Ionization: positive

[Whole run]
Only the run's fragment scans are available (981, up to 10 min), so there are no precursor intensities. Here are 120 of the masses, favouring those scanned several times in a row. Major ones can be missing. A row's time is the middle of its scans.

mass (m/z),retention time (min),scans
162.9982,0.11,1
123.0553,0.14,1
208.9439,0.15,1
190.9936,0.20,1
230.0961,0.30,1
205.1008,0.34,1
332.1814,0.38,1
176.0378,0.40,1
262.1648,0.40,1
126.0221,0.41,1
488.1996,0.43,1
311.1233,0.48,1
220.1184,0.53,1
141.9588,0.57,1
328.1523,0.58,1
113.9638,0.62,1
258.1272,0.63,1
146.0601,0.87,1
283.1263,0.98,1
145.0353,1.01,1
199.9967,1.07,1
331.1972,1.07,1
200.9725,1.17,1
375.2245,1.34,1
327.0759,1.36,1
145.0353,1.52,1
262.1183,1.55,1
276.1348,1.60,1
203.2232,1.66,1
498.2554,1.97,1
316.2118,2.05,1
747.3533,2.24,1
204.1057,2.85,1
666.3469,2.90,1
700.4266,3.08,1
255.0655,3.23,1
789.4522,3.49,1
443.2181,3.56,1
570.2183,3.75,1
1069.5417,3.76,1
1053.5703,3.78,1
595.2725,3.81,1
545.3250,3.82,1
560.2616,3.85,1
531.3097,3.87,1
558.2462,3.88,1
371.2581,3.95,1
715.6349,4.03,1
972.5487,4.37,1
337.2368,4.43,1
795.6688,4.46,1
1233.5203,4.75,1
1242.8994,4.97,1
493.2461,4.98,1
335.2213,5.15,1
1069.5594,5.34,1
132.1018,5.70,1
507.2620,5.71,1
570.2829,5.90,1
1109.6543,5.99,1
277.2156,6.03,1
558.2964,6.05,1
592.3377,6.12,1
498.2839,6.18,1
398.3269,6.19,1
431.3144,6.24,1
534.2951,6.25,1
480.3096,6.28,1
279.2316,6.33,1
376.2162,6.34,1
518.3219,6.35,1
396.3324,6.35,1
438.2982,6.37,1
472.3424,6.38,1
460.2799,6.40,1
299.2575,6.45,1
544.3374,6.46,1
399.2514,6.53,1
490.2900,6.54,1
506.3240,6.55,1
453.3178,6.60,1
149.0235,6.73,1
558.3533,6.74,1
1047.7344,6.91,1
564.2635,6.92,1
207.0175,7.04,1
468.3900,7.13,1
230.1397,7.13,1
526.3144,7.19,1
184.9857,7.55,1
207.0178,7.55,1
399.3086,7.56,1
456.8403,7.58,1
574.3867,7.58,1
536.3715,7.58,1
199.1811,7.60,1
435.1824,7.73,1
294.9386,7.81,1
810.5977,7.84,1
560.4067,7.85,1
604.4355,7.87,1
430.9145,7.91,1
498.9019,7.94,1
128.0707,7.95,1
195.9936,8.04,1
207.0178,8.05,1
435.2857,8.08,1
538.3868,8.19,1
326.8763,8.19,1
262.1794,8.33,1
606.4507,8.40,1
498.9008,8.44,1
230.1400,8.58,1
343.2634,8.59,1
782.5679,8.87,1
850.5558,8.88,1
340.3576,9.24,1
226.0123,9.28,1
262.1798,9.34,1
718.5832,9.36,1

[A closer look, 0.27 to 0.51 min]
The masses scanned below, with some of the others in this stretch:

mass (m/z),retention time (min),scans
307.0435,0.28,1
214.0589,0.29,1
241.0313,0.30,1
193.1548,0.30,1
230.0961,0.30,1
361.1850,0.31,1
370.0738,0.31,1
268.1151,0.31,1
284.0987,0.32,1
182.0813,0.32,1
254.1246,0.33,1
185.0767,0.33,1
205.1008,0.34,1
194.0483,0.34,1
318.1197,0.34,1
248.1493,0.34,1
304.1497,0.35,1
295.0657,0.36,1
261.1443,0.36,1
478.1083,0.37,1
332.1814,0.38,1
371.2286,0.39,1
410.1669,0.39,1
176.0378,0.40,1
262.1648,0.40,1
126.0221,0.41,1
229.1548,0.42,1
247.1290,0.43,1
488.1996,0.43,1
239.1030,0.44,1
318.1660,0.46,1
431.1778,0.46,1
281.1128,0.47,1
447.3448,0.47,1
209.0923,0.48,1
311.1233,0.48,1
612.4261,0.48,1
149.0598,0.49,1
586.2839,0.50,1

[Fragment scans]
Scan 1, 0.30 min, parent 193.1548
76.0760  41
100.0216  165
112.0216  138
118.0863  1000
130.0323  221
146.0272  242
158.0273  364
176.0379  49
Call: Ion formula probably C8H21N2O3+. Another ion of the same compound would help confirm this. Some main peaks are unassigned, so the spectrum may be mixed.

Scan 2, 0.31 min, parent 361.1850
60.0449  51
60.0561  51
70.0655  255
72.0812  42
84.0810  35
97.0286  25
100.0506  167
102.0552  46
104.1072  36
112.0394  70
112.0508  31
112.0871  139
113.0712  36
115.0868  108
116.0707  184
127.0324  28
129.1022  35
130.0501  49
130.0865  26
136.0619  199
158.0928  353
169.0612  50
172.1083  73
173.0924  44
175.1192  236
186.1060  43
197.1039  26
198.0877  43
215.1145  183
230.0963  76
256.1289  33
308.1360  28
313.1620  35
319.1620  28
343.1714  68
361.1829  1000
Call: Ion formula probably C13H25N6O6+. Confidence 0.69.
Assigned peaks: m/z 361.1829 C13H25N6O6+ precursor; m/z 343.1714 C13H23N6O5+ loss of H2O; m/z 319.1620 C12H23N4O6+ loss of CH2N2; m/z 313.1620 C12H21N6O4+ loss of CH4O2; m/z 308.1360 C13H18N5O4+ loss of 2 H2O + NH3; m/z 256.1289 C11H18N3O4+ loss of C2H7N3O2; m/z 215.1145 C8H15N4O3+ loss of C5H10N2O3; m/z 198.0877 C8H12N3O3+ loss of C5H13N3O3; m/z 197.1039 C8H13N4O2+ loss of C5H12N2O4; m/z 175.1192 C6H15N4O2+ loss of C7H10N2O4; m/z 173.0924 C7H13N2O3+ loss of C6H12N4O3; m/z 172.1083 C7H14N3O2+ loss of C6H11N3O4; m/z 169.0612 C7H9N2O3+ loss of C6H16N4O3; m/z 158.0928 C6H12N3O2+; m/z 136.0619 C5H6N5+; m/z 130.0865 C6H12NO2+; m/z 130.0501 C5H8NO3+; m/z 129.1022 C6H13N2O+; m/z 116.0707 C5H10NO2+; m/z 115.0868 C5H11N2O+; m/z 113.0712 C5H9N2O+; m/z 112.0871 C5H10N3+; m/z 112.0508 C4H6N3O+; m/z 112.0394 C5H6NO2+; m/z 104.1072 C5H14NO+; m/z 100.0506 C3H6N3O+; m/z 97.0286 C5H5O2+; m/z 84.0810 C5H10N+; m/z 72.0812 C4H10N+; m/z 70.0655 C4H8N+; m/z 60.0449 C2H6NO+

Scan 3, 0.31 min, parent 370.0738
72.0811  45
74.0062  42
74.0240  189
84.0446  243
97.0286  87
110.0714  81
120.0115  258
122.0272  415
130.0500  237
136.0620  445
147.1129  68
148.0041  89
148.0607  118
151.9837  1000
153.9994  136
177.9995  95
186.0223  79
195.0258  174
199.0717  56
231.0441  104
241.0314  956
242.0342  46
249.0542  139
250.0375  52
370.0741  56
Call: [M+H]+ of C11H19N3O7S2; best candidate, uncertain: NC(CCC(=O)NC(CSSCC(N)C(=O)O)C(=O)O)C(=O)O. Confidence 0.60. Likely class: Carboxylic acids and derivatives.
Candidates for C11H19N3O7S2 [M+H]+, with the chance of each: NC(CCC(=O)NC(CSSCC(N)C(=O)O)C(=O)O)C(=O)O (0.60); not listed (0.40)
Assigned peaks: m/z 370.0741 C11H20N3O7S2+ precursor; m/z 250.0375 C8H12NO6S+ loss of C3H8N2OS; m/z 249.0542 C8H13N2O5S+ loss of C3H7NO2S; m/z 241.0314 C6H13N2O4S2+ loss of C5H7NO3; m/z 231.0441 C8H11N2O4S+ loss of C3H9NO3S; m/z 199.0717 C8H11N2O4+ loss of C3H9NO3S2; m/z 186.0223 C7H8NO3S+ loss of C4H12N2O4S; m/z 177.9995 C5H8NO2S2+ loss of C6H12N2O5; m/z 148.0607 C5H10NO4+; m/z 147.1129 C6H15N2O2+; m/z 130.0500 C5H8NO3+; m/z 122.0272 C3H8NO2S+; m/z 120.0115 C3H6NO2S+; m/z 110.0714 C5H8N3+; m/z 97.0286 C5H5O2+; m/z 84.0446 C4H6NO+; m/z 74.0240 C2H4NO2+; m/z 74.0062 C2H4NS+; m/z 72.0811 C4H10N+

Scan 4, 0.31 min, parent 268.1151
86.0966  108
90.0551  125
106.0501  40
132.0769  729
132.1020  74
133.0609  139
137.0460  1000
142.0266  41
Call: Ion formula probably C11H19NNaO5+. Another ion of the same compound would help confirm this.

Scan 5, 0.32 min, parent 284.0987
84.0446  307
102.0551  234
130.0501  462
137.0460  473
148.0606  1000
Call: Ion C10H14N5O5+, likely [M+H]+ of C10H13N5O5; structure open. A better scan would help confirm this. Confidence 0.70.
Candidates for C10H13N5O5 [M+H]+, with the chance of each: Crotonoside, Nc1nc(O)nc2c1ncn2C1OC(CO)C(O)C1O (0.10); Guanosine, Nc1nc2c(ncn2C2OC(CO)C(O)C2O)c(=O)[nH]1 (0.04); 7-beta-Ribofuranosylguanine, Nc1nc2ncn(C3OC(CO)C(O)C3O)c2c(=O)[nH]1 (0.04); not listed (0.82)
Assigned peaks: m/z 148.0606 C5H10NO4+ loss of C5H4N4O; m/z 137.0460 C5H5N4O+ loss of C5H9NO4; m/z 130.0501 C5H8NO3+ loss of C5H6N4O2; m/z 102.0551 C4H8NO2+ loss of C6H6N4O3; m/z 84.0446 C4H6NO+

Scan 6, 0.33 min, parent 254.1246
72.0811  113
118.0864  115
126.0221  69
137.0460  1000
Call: Ion formula probably C10H16N5O3+. Confidence 0.71.
Assigned peaks: m/z 137.0460 C5H5N4O+ loss of C5H11NO2; m/z 118.0864 C5H12NO2+ loss of C5H4N4O; m/z 72.0811 C4H10N+ loss of C6H6N4O3

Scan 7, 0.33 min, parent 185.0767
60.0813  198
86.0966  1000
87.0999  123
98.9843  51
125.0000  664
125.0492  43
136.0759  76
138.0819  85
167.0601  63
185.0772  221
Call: Composition C5H15NO4P+; not identified further. What was isolated is the M+1 isotope of that ion. Confidence 0.98.

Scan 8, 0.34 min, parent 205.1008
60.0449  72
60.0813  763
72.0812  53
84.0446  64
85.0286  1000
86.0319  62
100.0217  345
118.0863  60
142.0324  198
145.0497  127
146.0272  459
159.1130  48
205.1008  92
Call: Neutral losses: C3H9N to 146.0272. Tentative formulas, best first: C8H17N2O2S+ 0.57. The first would be C8H16N2O2S as [M+H]+. Under C8H17N2O2S+: peaks explained: 159.1130 C7H15N2O2+, 146.0272 C5H8NO2S+, 142.0324 C6H8NOS+, 118.0863 C5H12NO2+, 100.0217 C4H6NS+, 85.0286 C4H5O2+, 84.0446 C4H6NO+, 72.0812 C4H10N+, 60.0813 C3H10N+, 60.0449 C2H6NO+.

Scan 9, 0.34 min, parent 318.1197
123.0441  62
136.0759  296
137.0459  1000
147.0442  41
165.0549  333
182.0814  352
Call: Tentative formulas, best first: C14H24NO3S2+ 0.76; C14H16N5O4+ 0.24. The first would be C14H23NO3S2 as [M+H]+. Under C14H24NO3S2+: peaks explained: 182.0814 C9H12NO3+, 165.0549 C9H9O3+, 147.0442 C9H7O2+, 137.0459 C5H13S2+, 136.0759 C8H10NO+, 123.0441 C7H7O2+.

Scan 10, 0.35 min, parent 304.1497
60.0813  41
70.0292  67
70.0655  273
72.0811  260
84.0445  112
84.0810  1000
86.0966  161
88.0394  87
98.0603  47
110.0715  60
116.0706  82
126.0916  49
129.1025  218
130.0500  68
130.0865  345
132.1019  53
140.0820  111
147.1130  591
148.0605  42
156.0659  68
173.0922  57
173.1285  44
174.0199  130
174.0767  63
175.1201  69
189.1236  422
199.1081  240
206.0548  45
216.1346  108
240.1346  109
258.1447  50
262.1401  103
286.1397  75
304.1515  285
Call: Ion formula probably C12H22N3O6+. Confidence 0.79.
Assigned peaks: m/z 304.1515 C12H22N3O6+ precursor; m/z 286.1397 C12H20N3O5+ loss of H2O; m/z 262.1401 C10H20N3O5+ loss of C2H2O; m/z 258.1447 C11H20N3O4+ loss of CH2O2; m/z 240.1346 C11H18N3O3+ loss of CH2O2 + H2O; m/z 216.1346 C9H18N3O3+ loss of C3H4O3; m/z 199.1081 C9H15N2O3+ loss of C3H7NO3; m/z 189.1236 C8H17N2O3+ loss of C4H5NO3; m/z 174.0767 C7H12NO4+ loss of C5H10N2O2; m/z 173.1285 C8H17N2O2+ loss of C4H5NO4; m/z 173.0922 C7H13N2O3+ loss of C5H9NO3; m/z 156.0659 C7H10NO3+ loss of C5H12N2O3; m/z 148.0605 C5H10NO4+ loss of C7H12N2O2; m/z 147.1130 C6H15N2O2+ loss of C6H7NO4; m/z 140.0820 C6H10N3O+ loss of C6H12O5; m/z 132.1019 C6H14NO2+ loss of C6H8N2O4; m/z 130.0865 C6H12NO2+ loss of C6H10N2O4; m/z 130.0500 C5H8NO3+ loss of C7H14N2O3; m/z 129.1025 C6H13N2O+ loss of C6H9NO5; m/z 126.0916 C7H12NO+ loss of C5H10N2O5; m/z 116.0706 C5H10NO2+ loss of C7H12N2O4; m/z 110.0715 C5H8N3+ loss of C7H14O6; m/z 98.0603 C5H8NO+; m/z 88.0394 C3H6NO2+; m/z 86.0966 C5H12N+; m/z 84.0810 C5H10N+; m/z 84.0445 C4H6NO+; m/z 72.0811 C4H10N+; m/z 70.0655 C4H8N+; m/z 70.0292 C3H4NO+; m/z 60.0813 C3H10N+

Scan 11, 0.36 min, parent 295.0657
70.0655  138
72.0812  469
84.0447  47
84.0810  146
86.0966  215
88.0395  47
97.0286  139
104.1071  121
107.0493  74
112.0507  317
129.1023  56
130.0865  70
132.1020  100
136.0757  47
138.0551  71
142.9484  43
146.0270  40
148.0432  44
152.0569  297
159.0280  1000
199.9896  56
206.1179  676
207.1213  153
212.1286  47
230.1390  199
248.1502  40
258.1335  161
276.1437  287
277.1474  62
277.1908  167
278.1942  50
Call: Ion formula probably C10H8N8NaO2+. Another ion of the same compound would help confirm this. Some main peaks are unassigned, so the spectrum may be mixed.

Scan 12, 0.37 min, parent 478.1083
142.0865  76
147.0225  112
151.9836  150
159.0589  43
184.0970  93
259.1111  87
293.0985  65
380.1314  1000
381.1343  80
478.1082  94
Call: Neutral losses: H3PO4 to 380.1314. Low-mass fragments fit 142.0865 C7H12NO2+.

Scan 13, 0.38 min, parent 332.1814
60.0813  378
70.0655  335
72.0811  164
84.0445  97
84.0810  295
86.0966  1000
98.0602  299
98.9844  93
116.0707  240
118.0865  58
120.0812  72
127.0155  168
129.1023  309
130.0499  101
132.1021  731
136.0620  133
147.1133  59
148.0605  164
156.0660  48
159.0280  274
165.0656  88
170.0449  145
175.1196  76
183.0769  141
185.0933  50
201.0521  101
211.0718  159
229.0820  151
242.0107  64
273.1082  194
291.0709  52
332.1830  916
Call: Ion formula probably C14H26N3O6+. Confidence 0.53.
Assigned peaks: m/z 332.1830 C14H26N3O6+ precursor; m/z 273.1082 C11H17N2O6+ loss of C3H9N; m/z 229.0820 C9H13N2O5+ loss of C5H13NO; m/z 185.0933 C8H13N2O3+ loss of C6H13NO3; m/z 183.0769 C8H11N2O3+ loss of C6H15NO3; m/z 170.0449 C7H8NO4+ loss of C7H18N2O2; m/z 165.0656 C8H9N2O2+; m/z 156.0660 C7H10NO3+ loss of C7H16N2O3; m/z 148.0605 C5H10NO4+ loss of C9H16N2O2; m/z 147.1133 C6H15N2O2+ loss of C8H11NO4; m/z 132.1021 C6H14NO2+; m/z 130.0499 C5H8NO3+; m/z 129.1023 C6H13N2O+; m/z 120.0812 C8H10N+; m/z 118.0865 C5H12NO2+; m/z 116.0707 C5H10NO2+; m/z 98.0602 C5H8NO+; m/z 86.0966 C5H12N+; m/z 84.0810 C5H10N+; m/z 84.0445 C4H6NO+; m/z 72.0811 C4H10N+; m/z 70.0655 C4H8N+; m/z 60.0813 C3H10N+

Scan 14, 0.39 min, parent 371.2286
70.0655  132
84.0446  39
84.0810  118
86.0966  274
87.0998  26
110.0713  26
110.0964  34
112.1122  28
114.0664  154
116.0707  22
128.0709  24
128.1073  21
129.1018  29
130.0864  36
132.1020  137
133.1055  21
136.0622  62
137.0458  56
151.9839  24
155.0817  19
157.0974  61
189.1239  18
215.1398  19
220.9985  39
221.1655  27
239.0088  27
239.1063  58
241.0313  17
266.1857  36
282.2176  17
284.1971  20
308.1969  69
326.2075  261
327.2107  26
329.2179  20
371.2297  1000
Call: Ion formula probably C17H31N4O5+. Another ion of the same compound would help confirm this. Confidence 0.63.
Assigned peaks: m/z 371.2297 C17H31N4O5+ precursor; m/z 329.2179 C15H29N4O4+ loss of C2H2O; m/z 326.2075 C16H28N3O4+ loss of CH3NO; m/z 308.1969 C16H26N3O3+ loss of CH5NO2; m/z 284.1971 C14H26N3O3+ loss of C3H5NO2; m/z 282.2176 C15H28N3O2+ loss of C2H3NO3; m/z 266.1857 C14H24N3O2+ loss of C3H7NO3; m/z 239.1063 C14H13N3O+•; m/z 221.1655 C13H21N2O+ loss of C4H10N2O4; m/z 215.1398 C10H19N2O3+ loss of C7H12N2O2; m/z 189.1239 C8H17N2O3+ loss of C9H14N2O2; m/z 157.0974 C7H13N2O2+; m/z 155.0817 C7H11N2O2+; m/z 137.0458 C5H5N4O+; m/z 132.1020 C6H14NO2+; m/z 130.0864 C6H12NO2+; m/z 129.1018 C6H13N2O+; m/z 128.1073 C7H14NO+; m/z 128.0709 C6H10NO2+; m/z 114.0664 C4H8N3O+; m/z 112.1122 C7H14N+; m/z 110.0964 C7H12N+; m/z 110.0713 C5H8N3+; m/z 86.0966 C5H12N+; m/z 84.0810 C5H10N+; m/z 84.0446 C4H6NO+; m/z 70.0655 C4H8N+

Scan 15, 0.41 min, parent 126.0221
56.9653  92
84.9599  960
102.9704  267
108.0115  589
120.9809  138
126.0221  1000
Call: Composition C2H8NO3S+; not identified further. May be an in-source fragment.

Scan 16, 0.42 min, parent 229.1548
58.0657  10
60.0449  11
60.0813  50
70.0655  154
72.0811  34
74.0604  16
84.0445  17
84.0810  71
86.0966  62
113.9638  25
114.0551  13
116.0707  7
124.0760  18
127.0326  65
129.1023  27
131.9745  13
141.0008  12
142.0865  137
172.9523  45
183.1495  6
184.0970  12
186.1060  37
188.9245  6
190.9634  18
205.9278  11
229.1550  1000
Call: Ion formula probably C11H21N2O3+. Confidence 0.88.
Candidates for C11H20N2O3 [M]+, with the chance of each: Tmap, CC(C(=O)N1CCCC1C(=O)[O-])[N+](C)(C)C (0.15); not listed (0.85)
Assigned peaks: m/z 229.1550 C11H21N2O3+ precursor; m/z 184.0970 C9H14NO3+ loss of C2H7N; m/z 183.1495 C10H19N2O+ loss of CH2O2; m/z 142.0865 C7H12NO2+ loss of C4H9NO; m/z 129.1023 C6H13N2O+ loss of C5H8O2; m/z 124.0760 C7H10NO+ loss of C4H11NO2; m/z 116.0707 C5H10NO2+ loss of C6H11NO; m/z 114.0551 C5H8NO2+ loss of C6H13NO; m/z 86.0966 C5H12N+ loss of C6H9NO3; m/z 84.0810 C5H10N+ loss of C6H11NO3; m/z 84.0445 C4H6NO+ loss of C7H15NO2; m/z 74.0604 C3H8NO+ loss of C8H13NO2; m/z 72.0811 C4H10N+ loss of C7H11NO3; m/z 70.0655 C4H8N+ loss of C7H13NO3; m/z 60.0813 C3H10N+ loss of C8H11NO3; m/z 60.0449 C2H6NO+ loss of C9H15NO2; m/z 58.0657 C3H8N+ loss of C8H13NO3

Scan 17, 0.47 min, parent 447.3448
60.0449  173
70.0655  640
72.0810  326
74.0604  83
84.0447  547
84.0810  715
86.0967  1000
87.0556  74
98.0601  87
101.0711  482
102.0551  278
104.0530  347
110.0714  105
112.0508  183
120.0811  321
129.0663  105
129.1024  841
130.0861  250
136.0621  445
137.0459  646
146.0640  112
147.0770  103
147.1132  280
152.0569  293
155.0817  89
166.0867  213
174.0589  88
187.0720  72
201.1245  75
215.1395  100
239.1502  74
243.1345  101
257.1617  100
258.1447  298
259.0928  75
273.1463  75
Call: Low-mass fragments fit 155.0817 C7H11N2O2+, 147.1132 C6H15N2O2+, 147.0770 C5H11N2O3+, 137.0459 C5H5N4O+, 136.0621 C5H6N5+, 129.1024 C6H13N2O+, 129.0663 C5H9N2O2+, 120.0811 C8H10N+, 112.0508 C4H6N3O+, 110.0714 C5H8N3+, 102.0551 C4H8NO2+, 101.0711 C4H9N2O+, 98.0601 C5H8NO+, 87.0556 C3H7N2O+, 86.0967 C5H12N+, 84.0810 C5H10N+, 84.0447 C4H6NO+, 74.0604 C3H8NO+, 72.0810 C4H10N+, 70.0655 C4H8N+, 60.0449 C2H6NO+. Tentative formulas, best first: C24H43N6O2+ 0.10.

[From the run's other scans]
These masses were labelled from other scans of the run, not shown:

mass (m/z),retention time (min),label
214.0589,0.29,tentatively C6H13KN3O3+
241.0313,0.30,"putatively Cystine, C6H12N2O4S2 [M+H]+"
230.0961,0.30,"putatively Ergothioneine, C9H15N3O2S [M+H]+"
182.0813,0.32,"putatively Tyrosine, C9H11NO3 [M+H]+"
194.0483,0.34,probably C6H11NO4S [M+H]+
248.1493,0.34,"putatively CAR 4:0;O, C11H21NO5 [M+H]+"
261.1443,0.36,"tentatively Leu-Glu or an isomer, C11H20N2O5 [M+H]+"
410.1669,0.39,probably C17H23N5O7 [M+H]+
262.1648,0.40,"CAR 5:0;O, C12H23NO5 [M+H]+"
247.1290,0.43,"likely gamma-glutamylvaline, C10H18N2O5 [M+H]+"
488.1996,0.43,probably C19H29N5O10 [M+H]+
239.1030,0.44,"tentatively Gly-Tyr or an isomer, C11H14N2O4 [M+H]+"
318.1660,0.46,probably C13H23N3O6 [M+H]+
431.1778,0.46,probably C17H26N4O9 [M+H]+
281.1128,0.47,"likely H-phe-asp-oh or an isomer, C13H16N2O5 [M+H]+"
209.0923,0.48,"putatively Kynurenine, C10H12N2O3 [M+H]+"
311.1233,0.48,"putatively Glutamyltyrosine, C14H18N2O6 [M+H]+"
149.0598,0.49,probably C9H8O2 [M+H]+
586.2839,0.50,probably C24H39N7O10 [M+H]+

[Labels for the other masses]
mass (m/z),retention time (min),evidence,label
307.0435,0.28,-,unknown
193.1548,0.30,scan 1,tentatively C8H21N2O3+ (the spectrum may be mixed)
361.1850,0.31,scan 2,tentatively C13H25N6O6+
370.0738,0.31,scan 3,"tentatively NC(CCC(=O)NC(CSSCC(N)C(=O)O)C(=O)O)C(=O)O, C11H19N3O7S2 [M+H]+"
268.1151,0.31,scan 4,tentatively C11H19NNaO5+
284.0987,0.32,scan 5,probably C10H13N5O5 [M+H]+
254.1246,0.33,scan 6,tentatively C10H16N5O3+
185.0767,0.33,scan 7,perhaps an isotope peak of C5H15NO4P+
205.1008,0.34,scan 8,unknown
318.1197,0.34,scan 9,unknown
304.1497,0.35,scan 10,tentatively C12H22N3O6+
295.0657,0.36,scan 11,tentatively C10H8N8NaO2+ (the spectrum may be mixed)
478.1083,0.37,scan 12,unknown
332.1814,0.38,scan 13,tentatively C14H26N3O6+
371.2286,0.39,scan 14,tentatively C17H31N4O5+
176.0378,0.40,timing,probably [M+H-H2O]+ of the molecule that gives 194.0483 (C6H11NO4S)
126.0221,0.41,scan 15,probably C2H8NO3S+
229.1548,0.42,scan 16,tentatively C11H21N2O3+
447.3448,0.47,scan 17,unknown
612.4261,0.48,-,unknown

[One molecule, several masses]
- At 0.34 min, 2 masses probably come from one molecule, C6H11NO4S: 194.0483 [M+H]+ and 176.0378 [M+H-H2O]+.